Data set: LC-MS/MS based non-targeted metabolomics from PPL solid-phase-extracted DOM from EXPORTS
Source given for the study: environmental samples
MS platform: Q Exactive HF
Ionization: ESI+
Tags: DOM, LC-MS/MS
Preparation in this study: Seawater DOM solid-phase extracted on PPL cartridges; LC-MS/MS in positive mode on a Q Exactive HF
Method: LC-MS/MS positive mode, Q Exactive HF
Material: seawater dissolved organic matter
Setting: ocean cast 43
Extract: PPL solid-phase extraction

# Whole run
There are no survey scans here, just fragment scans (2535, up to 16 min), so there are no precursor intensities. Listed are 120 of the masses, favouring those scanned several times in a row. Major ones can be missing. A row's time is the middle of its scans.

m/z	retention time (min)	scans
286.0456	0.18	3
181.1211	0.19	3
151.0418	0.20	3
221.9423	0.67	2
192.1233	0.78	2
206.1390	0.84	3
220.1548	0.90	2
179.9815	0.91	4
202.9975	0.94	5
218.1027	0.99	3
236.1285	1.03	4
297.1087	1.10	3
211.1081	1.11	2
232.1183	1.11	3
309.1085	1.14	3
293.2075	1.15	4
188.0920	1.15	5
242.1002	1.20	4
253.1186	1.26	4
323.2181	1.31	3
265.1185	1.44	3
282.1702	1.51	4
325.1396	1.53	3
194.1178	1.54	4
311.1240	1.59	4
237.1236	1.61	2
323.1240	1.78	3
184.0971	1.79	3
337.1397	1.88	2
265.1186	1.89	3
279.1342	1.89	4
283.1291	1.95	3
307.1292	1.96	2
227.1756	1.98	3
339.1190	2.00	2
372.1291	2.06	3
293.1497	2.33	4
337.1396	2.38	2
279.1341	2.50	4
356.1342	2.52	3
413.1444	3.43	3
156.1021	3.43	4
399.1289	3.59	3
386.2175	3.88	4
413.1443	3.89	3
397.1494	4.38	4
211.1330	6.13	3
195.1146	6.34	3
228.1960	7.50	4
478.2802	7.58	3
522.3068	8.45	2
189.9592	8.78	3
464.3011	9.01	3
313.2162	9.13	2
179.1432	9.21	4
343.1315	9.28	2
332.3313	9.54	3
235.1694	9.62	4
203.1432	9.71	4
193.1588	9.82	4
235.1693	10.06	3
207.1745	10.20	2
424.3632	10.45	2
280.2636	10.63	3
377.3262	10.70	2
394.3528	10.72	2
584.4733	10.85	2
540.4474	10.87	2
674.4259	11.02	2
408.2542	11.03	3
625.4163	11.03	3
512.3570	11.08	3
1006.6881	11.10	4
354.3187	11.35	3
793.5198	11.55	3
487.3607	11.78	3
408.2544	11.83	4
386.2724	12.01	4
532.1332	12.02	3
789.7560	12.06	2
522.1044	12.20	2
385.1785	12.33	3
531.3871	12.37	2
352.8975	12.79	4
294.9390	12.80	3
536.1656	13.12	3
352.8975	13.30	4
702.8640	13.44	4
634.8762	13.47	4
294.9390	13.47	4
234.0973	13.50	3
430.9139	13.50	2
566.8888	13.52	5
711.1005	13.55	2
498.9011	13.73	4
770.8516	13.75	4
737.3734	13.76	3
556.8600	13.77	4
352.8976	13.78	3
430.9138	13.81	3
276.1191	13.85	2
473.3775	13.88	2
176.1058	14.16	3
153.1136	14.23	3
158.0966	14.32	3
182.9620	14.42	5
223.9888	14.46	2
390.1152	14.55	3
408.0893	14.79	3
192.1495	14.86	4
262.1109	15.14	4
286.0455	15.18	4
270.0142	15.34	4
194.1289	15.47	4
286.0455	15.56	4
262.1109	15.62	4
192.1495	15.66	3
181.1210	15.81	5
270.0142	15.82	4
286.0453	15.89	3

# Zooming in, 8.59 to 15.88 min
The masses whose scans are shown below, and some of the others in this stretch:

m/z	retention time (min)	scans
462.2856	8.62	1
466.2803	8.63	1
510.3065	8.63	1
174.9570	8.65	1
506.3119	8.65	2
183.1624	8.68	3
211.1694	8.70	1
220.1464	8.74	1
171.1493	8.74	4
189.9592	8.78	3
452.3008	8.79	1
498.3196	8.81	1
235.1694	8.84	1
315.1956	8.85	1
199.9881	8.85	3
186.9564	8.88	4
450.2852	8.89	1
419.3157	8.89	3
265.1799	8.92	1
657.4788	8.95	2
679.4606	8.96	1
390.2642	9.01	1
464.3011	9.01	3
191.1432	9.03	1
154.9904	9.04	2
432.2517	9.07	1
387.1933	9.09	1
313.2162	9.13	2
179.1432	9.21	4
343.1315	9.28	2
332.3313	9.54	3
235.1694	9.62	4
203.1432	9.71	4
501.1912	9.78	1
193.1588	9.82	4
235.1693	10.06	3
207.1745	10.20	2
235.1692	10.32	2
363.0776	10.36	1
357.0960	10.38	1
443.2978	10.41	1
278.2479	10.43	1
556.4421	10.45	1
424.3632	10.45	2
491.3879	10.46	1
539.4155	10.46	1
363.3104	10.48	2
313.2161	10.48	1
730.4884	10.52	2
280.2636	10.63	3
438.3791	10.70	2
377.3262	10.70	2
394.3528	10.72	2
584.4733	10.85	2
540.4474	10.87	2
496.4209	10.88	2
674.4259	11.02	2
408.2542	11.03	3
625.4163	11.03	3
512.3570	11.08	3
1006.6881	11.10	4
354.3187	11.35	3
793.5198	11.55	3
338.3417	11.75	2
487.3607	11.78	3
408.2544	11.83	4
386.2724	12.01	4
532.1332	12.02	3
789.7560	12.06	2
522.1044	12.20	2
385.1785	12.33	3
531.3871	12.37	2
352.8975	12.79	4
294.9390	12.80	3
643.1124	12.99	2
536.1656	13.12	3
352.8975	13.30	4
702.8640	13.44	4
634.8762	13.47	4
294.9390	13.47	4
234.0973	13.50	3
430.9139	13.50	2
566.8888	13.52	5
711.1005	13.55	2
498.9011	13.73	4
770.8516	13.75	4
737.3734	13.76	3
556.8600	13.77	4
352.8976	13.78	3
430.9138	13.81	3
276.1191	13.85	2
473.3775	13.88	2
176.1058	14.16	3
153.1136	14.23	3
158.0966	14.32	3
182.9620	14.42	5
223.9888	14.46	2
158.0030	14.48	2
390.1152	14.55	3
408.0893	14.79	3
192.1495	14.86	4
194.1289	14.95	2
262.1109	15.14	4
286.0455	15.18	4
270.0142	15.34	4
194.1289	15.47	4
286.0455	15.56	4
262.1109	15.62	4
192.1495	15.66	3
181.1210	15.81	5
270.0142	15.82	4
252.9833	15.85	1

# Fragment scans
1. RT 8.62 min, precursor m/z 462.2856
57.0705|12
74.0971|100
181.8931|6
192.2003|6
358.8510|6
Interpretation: Best ion formula, uncertain: C26H40NO6+.
Fragment ions: 57.0705 C4H9+

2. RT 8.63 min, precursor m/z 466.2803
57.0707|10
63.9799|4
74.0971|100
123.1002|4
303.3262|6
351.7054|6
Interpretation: Low-mass fragments fit 74.0971 C4H12N+. Tentative formulas, best first: C25H40NO7+ 0.19. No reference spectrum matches.

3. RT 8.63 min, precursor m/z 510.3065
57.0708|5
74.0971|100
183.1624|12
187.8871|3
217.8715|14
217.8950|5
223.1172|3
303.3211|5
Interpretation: Low-mass fragments fit 74.0971 C4H12N+. Tentative formulas, best first: C27H44NO8+ 0.43. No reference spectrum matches.

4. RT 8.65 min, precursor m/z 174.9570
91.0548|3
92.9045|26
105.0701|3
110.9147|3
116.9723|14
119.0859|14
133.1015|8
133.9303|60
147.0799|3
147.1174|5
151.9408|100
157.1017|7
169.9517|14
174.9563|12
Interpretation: Likely inorganic or metal-containing ion.

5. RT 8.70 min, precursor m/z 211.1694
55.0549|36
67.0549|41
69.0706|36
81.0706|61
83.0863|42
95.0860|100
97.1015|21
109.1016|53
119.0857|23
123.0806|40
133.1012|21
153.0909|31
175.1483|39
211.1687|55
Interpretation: Probably FA 13:1;O, C13H24O3, as [M+H-H2O]+.
Fragment ions: 211.1687 precursor; 175.1483 C13H19+; 153.0909 C9H13O2+; 133.1012 C10H13+; 123.0806 C8H11O+; 109.1016 C8H13+; 97.1015 C7H13+; 95.0860 C7H11+; 83.0863 C6H11+; 81.0706 C6H9+; 69.0706 C5H9+; 67.0549 C5H7+; 55.0549 C4H7+

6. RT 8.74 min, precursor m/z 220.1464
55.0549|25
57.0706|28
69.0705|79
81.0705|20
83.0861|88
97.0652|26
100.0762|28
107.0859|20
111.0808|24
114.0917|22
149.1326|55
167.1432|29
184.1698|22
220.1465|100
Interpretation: Tentatively 11-chloroundecanamide, NC(=O)CCCCCCCCCCCl or a related isomer (C11H22ClNO, [M+H]+). A better scan would help confirm this.
Fragment ions: 220.1465 precursor; 184.1698 C11H22NO+; 114.0917 C6H12NO+; 111.0808 C7H11O+; 107.0859 C8H11+; 100.0762 C5H10NO+; 97.0652 C6H9O+; 83.0861 C6H11+; 81.0705 C6H9+; 69.0705 C5H9+; 57.0706 C4H9+; 55.0549 C4H7+

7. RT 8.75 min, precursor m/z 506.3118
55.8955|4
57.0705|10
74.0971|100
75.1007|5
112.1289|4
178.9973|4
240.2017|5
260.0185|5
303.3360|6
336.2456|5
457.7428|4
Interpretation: Low-mass fragments fit 74.0971 C4H12N+, 57.0705 C4H9+. Formula: undetermined. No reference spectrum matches.

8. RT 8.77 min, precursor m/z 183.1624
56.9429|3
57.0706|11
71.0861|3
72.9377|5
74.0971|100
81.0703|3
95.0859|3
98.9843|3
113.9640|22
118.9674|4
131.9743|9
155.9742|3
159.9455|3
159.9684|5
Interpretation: Low-mass fragments fit 74.0971 C4H12N+. Formula: undetermined. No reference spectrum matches.

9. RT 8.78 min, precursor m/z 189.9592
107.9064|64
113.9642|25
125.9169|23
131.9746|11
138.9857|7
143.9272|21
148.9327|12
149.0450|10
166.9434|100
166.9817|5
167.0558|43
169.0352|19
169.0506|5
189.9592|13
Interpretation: Likely inorganic or metal-containing ion.

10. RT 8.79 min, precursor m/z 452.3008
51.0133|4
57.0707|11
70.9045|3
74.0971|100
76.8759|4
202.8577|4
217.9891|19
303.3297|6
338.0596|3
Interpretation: Ion formula C25H42NO6+; adduct and structure open. A better scan would help confirm this.
Fragment ions: 74.0971 C4H12N+; 57.0707 C4H9+

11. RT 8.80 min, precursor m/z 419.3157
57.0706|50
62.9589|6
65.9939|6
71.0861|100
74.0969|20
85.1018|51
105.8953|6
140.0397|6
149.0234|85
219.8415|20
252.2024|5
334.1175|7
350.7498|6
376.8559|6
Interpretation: C26H43O4+; most likely C26H42O4 as [M+H]+. No structure assigned.
Fragment ions: 149.0234 C8H5O3+; 85.1018 C6H13+; 71.0861 C5H11+; 57.0706 C4H9+

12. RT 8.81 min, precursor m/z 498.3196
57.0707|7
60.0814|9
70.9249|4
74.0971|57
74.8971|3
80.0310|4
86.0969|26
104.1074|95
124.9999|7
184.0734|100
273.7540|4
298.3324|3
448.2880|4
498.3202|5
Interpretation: C23H49NO8P+; most likely C23H48NO8P as [M+H]+. No structure assigned. Likely class: Glycerophospholipids.
Fragment ions: 498.3202 precursor; 184.0734 C5H15NO4P+; 124.9999 C2H6O4P+; 104.1074 C5H14NO+; 86.0969 C5H12N+; 74.0971 C4H12N+; 60.0814 C3H10N+; 57.0707 C4H9+

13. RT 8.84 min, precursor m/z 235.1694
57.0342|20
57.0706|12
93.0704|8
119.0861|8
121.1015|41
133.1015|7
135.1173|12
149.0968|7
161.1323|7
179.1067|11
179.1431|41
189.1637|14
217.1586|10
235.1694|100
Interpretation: C15H23O2+; most likely C15H22O2 as [M+H]+. No structure assigned.
Fragment ions: 235.1694 precursor; 217.1586 C15H21O+; 189.1637 C14H21+; 179.1431 C12H19O+; 179.1067 C11H15O2+; 161.1323 C12H17+; 149.0968 C10H13O+; 135.1173 C10H15+; 133.1015 C10H13+; 121.1015 C9H13+; 119.0861 C9H11+; 93.0704 C7H9+; 57.0706 C4H9+; 57.0342 C3H5O+

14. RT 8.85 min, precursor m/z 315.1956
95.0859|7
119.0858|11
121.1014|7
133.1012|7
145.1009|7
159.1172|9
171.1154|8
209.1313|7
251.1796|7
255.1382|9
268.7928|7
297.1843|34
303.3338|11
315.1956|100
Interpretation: Ion formula C20H27O3+; adduct and structure open.
Candidates, with the chance of each: Momilactone A, C=CC1(C)CCC2C(=CC3OC(=O)C4(C)C(=O)CCC2(C)C34)C1 as [M+H]+ (0.26); dihydroxyretinoate, CC(C=CC1=C(C)C(O)CCC1(C)CO)=CC=CC(C)=CC(=O)O as [M+H-H2O]+ (0.18); not listed (0.56)
Fragment ions: 315.1956 precursor; 255.1382 C17H19O2+; 251.1796 C19H23+; 159.1172 C12H15+; 145.1009 C11H13+; 133.1012 C10H13+; 121.1014 C9H13+; 119.0858 C9H11+; 95.0859 C7H11+

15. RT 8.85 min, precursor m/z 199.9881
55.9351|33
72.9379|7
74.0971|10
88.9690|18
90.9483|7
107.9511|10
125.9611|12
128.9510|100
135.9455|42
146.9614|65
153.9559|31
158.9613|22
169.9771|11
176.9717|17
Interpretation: Likely inorganic or metal-containing ion.

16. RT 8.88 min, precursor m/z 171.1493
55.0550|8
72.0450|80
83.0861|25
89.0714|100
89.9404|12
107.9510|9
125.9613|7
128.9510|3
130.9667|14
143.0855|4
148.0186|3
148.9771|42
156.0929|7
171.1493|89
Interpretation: C9H19N2O+; most likely C9H18N2O as [M+H]+. No structure assigned.
Candidates for C9H18N2O [M+H]+, with the chance of each: 3-Cyclohexyl-1,1-dimethylurea, CN(C)C(=O)NC1CCCCC1 (0.49); not listed (0.51)
Fragment ions: 171.1493 precursor; 89.0714 C3H9N2O+; 83.0861 C6H11+; 72.0450 C3H6NO+; 55.0550 C4H7+

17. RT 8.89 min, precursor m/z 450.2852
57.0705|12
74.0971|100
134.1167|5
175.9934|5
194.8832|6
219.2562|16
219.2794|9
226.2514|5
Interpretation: Best ion formula, uncertain: C25H40NO6+. A better scan would help confirm this.
Fragment ions: 74.0971 C4H12N+; 57.0705 C4H9+

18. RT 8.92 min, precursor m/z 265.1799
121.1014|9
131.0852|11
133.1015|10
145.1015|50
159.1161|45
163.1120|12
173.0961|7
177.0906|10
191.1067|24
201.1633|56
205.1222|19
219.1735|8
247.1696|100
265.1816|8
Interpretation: C16H25O3+; most likely C16H24O3 as [M+H]+. No structure assigned.
Fragment ions: 265.1816 precursor; 247.1696 C16H23O2+; 205.1222 C13H17O2+; 191.1067 C12H15O2+; 163.1120 C11H15O+; 145.1015 C11H13+; 133.1015 C10H13+; 131.0852 C10H11+; 121.1014 C9H13+

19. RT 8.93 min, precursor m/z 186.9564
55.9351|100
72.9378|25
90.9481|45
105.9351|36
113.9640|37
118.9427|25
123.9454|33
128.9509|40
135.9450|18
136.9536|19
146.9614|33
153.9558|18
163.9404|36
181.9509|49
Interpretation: Likely inorganic or metal-containing ion.

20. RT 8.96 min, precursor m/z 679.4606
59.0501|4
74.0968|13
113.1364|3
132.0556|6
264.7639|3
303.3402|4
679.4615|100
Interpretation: Ion formula C33H68NaO12+; adduct and structure open. Another ion of the same compound would help confirm this.

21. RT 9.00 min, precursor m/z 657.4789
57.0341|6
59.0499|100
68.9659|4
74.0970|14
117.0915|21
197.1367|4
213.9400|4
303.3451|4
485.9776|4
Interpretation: [M+H]+ of C33H68O12: PPG (11), CC(O)COC(C)COC(C)COC(C)COC(C)COC(C)COC(C)COC(C)COC(C)COC(C)COC(C)CO. Likely class: Organooxygen compounds.
Candidates for C33H68O12 [M+H]+, with the chance of each: PPG (11), CC(O)COC(C)COC(C)COC(C)COC(C)COC(C)COC(C)COC(C)COC(C)COC(C)COC(C)CO (0.96); not listed (0.04)
Fragment ions: 117.0915 C6H13O2+; 59.0499 C3H7O+; 57.0341 C3H5O+

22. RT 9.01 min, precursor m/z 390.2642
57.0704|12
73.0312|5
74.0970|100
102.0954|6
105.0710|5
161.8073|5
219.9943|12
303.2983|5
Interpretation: Ion formula C23H36NO4+; adduct and structure open. A better scan would help confirm this.
Fragment ions: 105.0710 C8H9+; 74.0970 C4H12N+; 57.0704 C4H9+

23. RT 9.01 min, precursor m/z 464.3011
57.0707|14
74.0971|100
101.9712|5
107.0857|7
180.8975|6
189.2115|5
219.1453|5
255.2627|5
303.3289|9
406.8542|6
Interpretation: Best ion formula, uncertain: C26H42NO6+. A better scan would help confirm this.
Fragment ions: 107.0857 C8H11+; 57.0707 C4H9+

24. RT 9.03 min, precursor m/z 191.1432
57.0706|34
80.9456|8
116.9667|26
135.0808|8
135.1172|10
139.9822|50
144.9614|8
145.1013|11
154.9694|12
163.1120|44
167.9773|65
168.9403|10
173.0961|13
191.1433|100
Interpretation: Ion formula C13H19O+; adduct and structure open. A better scan would help confirm this.

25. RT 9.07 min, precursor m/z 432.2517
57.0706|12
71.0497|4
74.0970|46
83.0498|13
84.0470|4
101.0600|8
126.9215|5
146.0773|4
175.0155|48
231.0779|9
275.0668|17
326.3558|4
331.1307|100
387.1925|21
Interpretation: Low-mass fragments fit 101.0600 C5H9O2+, 83.0498 C5H7O+, 74.0970 C4H12N+. Formula: undetermined. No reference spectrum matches.

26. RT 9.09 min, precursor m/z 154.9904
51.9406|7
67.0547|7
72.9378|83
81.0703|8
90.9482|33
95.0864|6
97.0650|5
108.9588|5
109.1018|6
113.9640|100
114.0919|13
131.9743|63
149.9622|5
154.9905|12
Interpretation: Likely inorganic or metal-containing ion.

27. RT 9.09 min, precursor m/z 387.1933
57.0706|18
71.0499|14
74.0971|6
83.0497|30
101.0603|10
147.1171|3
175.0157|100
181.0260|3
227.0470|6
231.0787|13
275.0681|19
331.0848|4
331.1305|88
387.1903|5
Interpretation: Best ion formula, uncertain: C21H27N2O5+.
Fragment ions: 387.1903 precursor; 331.1305 C17H19N2O5+; 275.0681 C13H11N2O5+; 101.0603 C5H9O2+; 83.0497 C5H7O+; 74.0971 C4H12N+; 71.0499 C4H7O+; 57.0706 C4H9+

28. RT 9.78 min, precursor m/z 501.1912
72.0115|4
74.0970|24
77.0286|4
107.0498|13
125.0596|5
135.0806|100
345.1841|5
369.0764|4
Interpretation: Low-mass fragments fit 135.0806 C9H11O+, 107.0498 C7H7O+, 74.0970 C4H12N+. Formula: undetermined. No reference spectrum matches.

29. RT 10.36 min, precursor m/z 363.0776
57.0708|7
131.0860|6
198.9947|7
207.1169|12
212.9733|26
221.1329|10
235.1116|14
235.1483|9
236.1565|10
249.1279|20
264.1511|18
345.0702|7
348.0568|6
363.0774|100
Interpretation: Low-mass fragments fit 131.0860 C10H11+. Formula: undetermined. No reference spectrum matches.

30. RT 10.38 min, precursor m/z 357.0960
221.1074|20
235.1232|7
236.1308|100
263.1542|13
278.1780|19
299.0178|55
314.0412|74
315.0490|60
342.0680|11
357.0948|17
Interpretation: Best ion formula, uncertain: C19H22BrN2+.

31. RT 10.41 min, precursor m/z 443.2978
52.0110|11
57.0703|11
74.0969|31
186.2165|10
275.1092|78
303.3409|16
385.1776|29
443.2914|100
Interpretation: Ion formula C22H44NaO7+; adduct and structure open. A better scan would help confirm this.

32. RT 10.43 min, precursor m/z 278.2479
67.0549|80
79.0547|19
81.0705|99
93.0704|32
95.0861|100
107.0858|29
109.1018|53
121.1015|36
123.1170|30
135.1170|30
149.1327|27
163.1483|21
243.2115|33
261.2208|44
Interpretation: Probably FA 18:3 amide, C18H31NO, as [M+H]+.
Fragment ions: 243.2115 C18H27+; 163.1483 C12H19+; 149.1327 C11H17+; 135.1170 C10H15+; 123.1170 C9H15+; 121.1015 C9H13+; 109.1018 C8H13+; 107.0858 C8H11+; 95.0861 C7H11+; 93.0704 C7H9+; 81.0705 C6H9+; 79.0547 C6H7+; 67.0549 C5H7+

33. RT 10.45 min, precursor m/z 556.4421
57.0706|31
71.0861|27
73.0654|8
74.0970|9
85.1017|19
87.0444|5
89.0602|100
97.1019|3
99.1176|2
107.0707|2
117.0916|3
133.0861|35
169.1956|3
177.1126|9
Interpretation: Likely Octaethylene glycol monododecyl ether, CCCCCCCCCCCCOCCOCCOCCOCCOCCOCCOCCOCCO or a close isomer (C28H58O9, [M+NH4]+). Likely class: Organooxygen compounds.
Fragment ions: 177.1126 C8H17O4+; 133.0861 C6H13O3+; 89.0602 C4H9O2+; 87.0444 C4H7O2+; 85.1017 C6H13+; 73.0654 C4H9O+; 71.0861 C5H11+; 57.0706 C4H9+

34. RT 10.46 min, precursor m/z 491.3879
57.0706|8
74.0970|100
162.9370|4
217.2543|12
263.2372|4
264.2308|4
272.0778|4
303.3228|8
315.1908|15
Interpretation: Tentatively the lipid FA 24:1 amide of taurine (C26H51NO4S, [M+NH4]+).
Fragment ions: 263.2372 C18H31O+; 74.0970 C4H12N+; 57.0706 C4H9+

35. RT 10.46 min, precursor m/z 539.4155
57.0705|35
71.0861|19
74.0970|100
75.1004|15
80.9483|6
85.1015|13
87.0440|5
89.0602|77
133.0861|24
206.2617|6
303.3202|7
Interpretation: Comes out with scan 33, and the two masses fit one molecule, C28H58O9, as [M+NH4]+ there and [M+H]+ here. So this ion is probably C28H59O9+.
Fragment ions: 133.0861 C6H13O3+; 89.0602 C4H9O2+; 87.0440 C4H7O2+; 85.1015 C6H13+; 71.0861 C5H11+; 57.0705 C4H9+

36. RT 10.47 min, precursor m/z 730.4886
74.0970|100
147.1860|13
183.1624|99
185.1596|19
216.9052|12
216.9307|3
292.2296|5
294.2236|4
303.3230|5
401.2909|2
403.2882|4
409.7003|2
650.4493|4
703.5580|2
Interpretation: Tentative formulas, best first: C42H68NO9+ 0.51. The first would be C42H67NO9 as [M+H]+. Assuming C42H68NO9+: assigned product ions: 294.2236 C21H28N+, 74.0970 C4H12N+. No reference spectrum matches.

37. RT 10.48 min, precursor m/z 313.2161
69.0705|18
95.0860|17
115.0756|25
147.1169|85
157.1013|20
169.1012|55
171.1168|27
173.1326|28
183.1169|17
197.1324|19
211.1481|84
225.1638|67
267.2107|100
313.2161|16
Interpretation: Ion formula C21H29O2+; adduct and structure open.
Fragment ions: 313.2161 precursor; 225.1638 C17H21+; 211.1481 C16H19+; 197.1324 C15H17+; 183.1169 C14H15+; 173.1326 C13H17+; 171.1168 C13H15+; 169.1012 C13H13+; 157.1013 C12H13+; 147.1169 C11H15+; 115.0756 C6H11O2+; 95.0860 C7H11+; 69.0705 C5H9+

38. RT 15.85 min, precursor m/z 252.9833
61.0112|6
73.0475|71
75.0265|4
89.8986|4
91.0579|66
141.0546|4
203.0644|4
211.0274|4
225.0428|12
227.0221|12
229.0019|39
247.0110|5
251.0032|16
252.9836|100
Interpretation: Likely metal adduct ion.

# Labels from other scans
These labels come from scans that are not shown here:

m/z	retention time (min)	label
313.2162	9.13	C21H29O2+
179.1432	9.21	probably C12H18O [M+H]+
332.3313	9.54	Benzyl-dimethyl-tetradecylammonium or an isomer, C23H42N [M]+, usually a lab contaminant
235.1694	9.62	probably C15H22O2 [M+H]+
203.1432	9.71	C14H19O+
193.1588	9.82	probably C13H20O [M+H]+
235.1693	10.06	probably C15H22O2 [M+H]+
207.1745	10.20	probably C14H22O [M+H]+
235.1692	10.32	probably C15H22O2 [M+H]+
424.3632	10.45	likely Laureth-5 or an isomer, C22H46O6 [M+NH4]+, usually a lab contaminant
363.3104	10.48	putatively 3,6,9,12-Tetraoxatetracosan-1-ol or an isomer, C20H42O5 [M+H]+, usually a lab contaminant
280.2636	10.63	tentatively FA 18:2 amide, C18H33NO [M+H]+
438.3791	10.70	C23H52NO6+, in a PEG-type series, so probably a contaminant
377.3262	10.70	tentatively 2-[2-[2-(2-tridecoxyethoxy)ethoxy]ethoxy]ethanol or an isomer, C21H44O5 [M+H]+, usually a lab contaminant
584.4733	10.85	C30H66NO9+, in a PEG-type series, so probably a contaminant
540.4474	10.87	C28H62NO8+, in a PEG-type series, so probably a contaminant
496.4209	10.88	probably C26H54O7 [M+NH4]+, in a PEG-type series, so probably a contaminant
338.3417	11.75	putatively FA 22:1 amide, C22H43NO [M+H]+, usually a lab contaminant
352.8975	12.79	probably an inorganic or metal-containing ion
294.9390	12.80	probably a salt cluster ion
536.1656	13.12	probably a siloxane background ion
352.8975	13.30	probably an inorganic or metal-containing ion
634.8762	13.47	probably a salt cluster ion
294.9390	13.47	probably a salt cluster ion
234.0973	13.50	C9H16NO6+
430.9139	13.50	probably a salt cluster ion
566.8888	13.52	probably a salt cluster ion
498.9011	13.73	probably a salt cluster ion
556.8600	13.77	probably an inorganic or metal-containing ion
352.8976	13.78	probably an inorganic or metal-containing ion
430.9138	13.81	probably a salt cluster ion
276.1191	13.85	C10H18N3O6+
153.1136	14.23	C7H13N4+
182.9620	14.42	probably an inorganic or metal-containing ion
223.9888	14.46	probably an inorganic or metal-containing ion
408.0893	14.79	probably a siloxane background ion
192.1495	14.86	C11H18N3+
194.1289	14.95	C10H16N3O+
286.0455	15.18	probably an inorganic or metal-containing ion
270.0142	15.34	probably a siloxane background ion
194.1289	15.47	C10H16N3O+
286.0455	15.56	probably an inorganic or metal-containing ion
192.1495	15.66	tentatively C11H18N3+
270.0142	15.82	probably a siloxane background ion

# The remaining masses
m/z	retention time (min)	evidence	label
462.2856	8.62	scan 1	tentatively C26H40NO6+
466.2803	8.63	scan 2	unknown
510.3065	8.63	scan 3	unknown
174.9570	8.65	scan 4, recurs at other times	probably an inorganic or metal-containing ion (perhaps background, or a peak's tail)
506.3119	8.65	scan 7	unknown
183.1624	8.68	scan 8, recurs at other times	unknown (perhaps background, or a peak's tail)
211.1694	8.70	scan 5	likely FA 13:1;O, C13H24O3 [M+H-H2O]+
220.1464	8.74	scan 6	tentatively 11-chloroundecanamide or an isomer, C11H22ClNO [M+H]+, usually a lab contaminant
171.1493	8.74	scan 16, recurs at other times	probably C9H18N2O [M+H]+ (perhaps background, or a peak's tail)
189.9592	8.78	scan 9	probably an inorganic or metal-containing ion
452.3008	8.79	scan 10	probably C25H42NO6+
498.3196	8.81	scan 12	probably C23H48NO8P [M+H]+
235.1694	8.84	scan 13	probably C15H22O2 [M+H]+
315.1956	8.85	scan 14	C20H27O3+
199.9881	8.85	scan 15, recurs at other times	probably an inorganic or metal-containing ion (perhaps background, or a peak's tail)
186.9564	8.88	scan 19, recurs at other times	probably an inorganic or metal-containing ion (perhaps background, or a peak's tail)
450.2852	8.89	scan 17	tentatively C25H40NO6+
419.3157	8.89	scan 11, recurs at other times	probably C26H42O4 [M+H]+ (perhaps background, or a peak's tail)
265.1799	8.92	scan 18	probably C16H24O3 [M+H]+
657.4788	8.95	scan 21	PPG (11), C33H68O12 [M+H]+, usually a lab contaminant
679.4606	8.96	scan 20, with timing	probably [M+Na]+ of the molecule that gives 657.4788 (PPG (11)), usually a lab contaminant
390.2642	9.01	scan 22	probably C23H36NO4+
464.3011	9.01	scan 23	tentatively C26H42NO6+
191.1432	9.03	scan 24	probably C13H19O+
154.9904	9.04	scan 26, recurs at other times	probably an inorganic or metal-containing ion (perhaps background, or a peak's tail)
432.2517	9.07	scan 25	unknown
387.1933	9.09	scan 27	tentatively C21H27N2O5+
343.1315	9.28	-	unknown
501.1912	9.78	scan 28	unknown
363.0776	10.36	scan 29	unknown
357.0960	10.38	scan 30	tentatively C19H22BrN2+
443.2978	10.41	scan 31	probably C22H44NaO7+
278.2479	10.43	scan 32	likely FA 18:3 amide, C18H31NO [M+H]+
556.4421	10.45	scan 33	likely Octaethylene glycol monododecyl ether or an isomer, C28H58O9 [M+NH4]+, usually a lab contaminant
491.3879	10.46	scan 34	tentatively FA 24:1 amide of taurine, C26H51NO4S [M+NH4]+
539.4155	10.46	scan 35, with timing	probably [M+H]+ of the molecule that gives 556.4421 (likely Octaethylene glycol monododecyl ether or an isomer), usually a lab contaminant
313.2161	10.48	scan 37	C21H29O2+
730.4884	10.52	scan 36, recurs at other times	unknown (perhaps background, or a peak's tail)
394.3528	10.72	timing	probably [M+NH4]+ of the molecule that gives 377.3262 (C21H44O5), usually a lab contaminant
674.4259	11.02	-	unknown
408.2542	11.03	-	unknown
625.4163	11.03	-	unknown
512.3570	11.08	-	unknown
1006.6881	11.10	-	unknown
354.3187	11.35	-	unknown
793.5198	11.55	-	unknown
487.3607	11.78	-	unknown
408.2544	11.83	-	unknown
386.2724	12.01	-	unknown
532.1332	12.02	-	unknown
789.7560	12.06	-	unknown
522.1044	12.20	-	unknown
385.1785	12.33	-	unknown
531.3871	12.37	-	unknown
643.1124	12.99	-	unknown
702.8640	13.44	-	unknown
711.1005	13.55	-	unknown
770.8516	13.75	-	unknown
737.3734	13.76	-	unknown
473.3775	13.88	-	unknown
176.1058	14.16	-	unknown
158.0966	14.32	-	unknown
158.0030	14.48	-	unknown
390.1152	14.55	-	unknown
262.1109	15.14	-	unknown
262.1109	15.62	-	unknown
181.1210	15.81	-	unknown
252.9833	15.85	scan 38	probably a metal adduct ion

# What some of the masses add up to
- At 8.95 min, 2 masses probably come from one molecule, PPG (11) (C33H68O12), usually a lab contaminant: 657.4788 [M+H]+ and 679.4606 [M+Na]+.
- At 10.45 min, 2 masses probably come from one molecule, likely Octaethylene glycol monododecyl ether or an isomer (C28H58O9), usually a lab contaminant: 556.4421 [M+NH4]+ and 539.4155 [M+H]+.
- At 10.70 min, 2 masses probably come from one molecule, tentatively 2-[2-[2-(2-tridecoxyethoxy)ethoxy]ethoxy]ethanol or an isomer (C21H44O5), usually a lab contaminant: 377.3262 [M+H]+ and 394.3528 [M+NH4]+.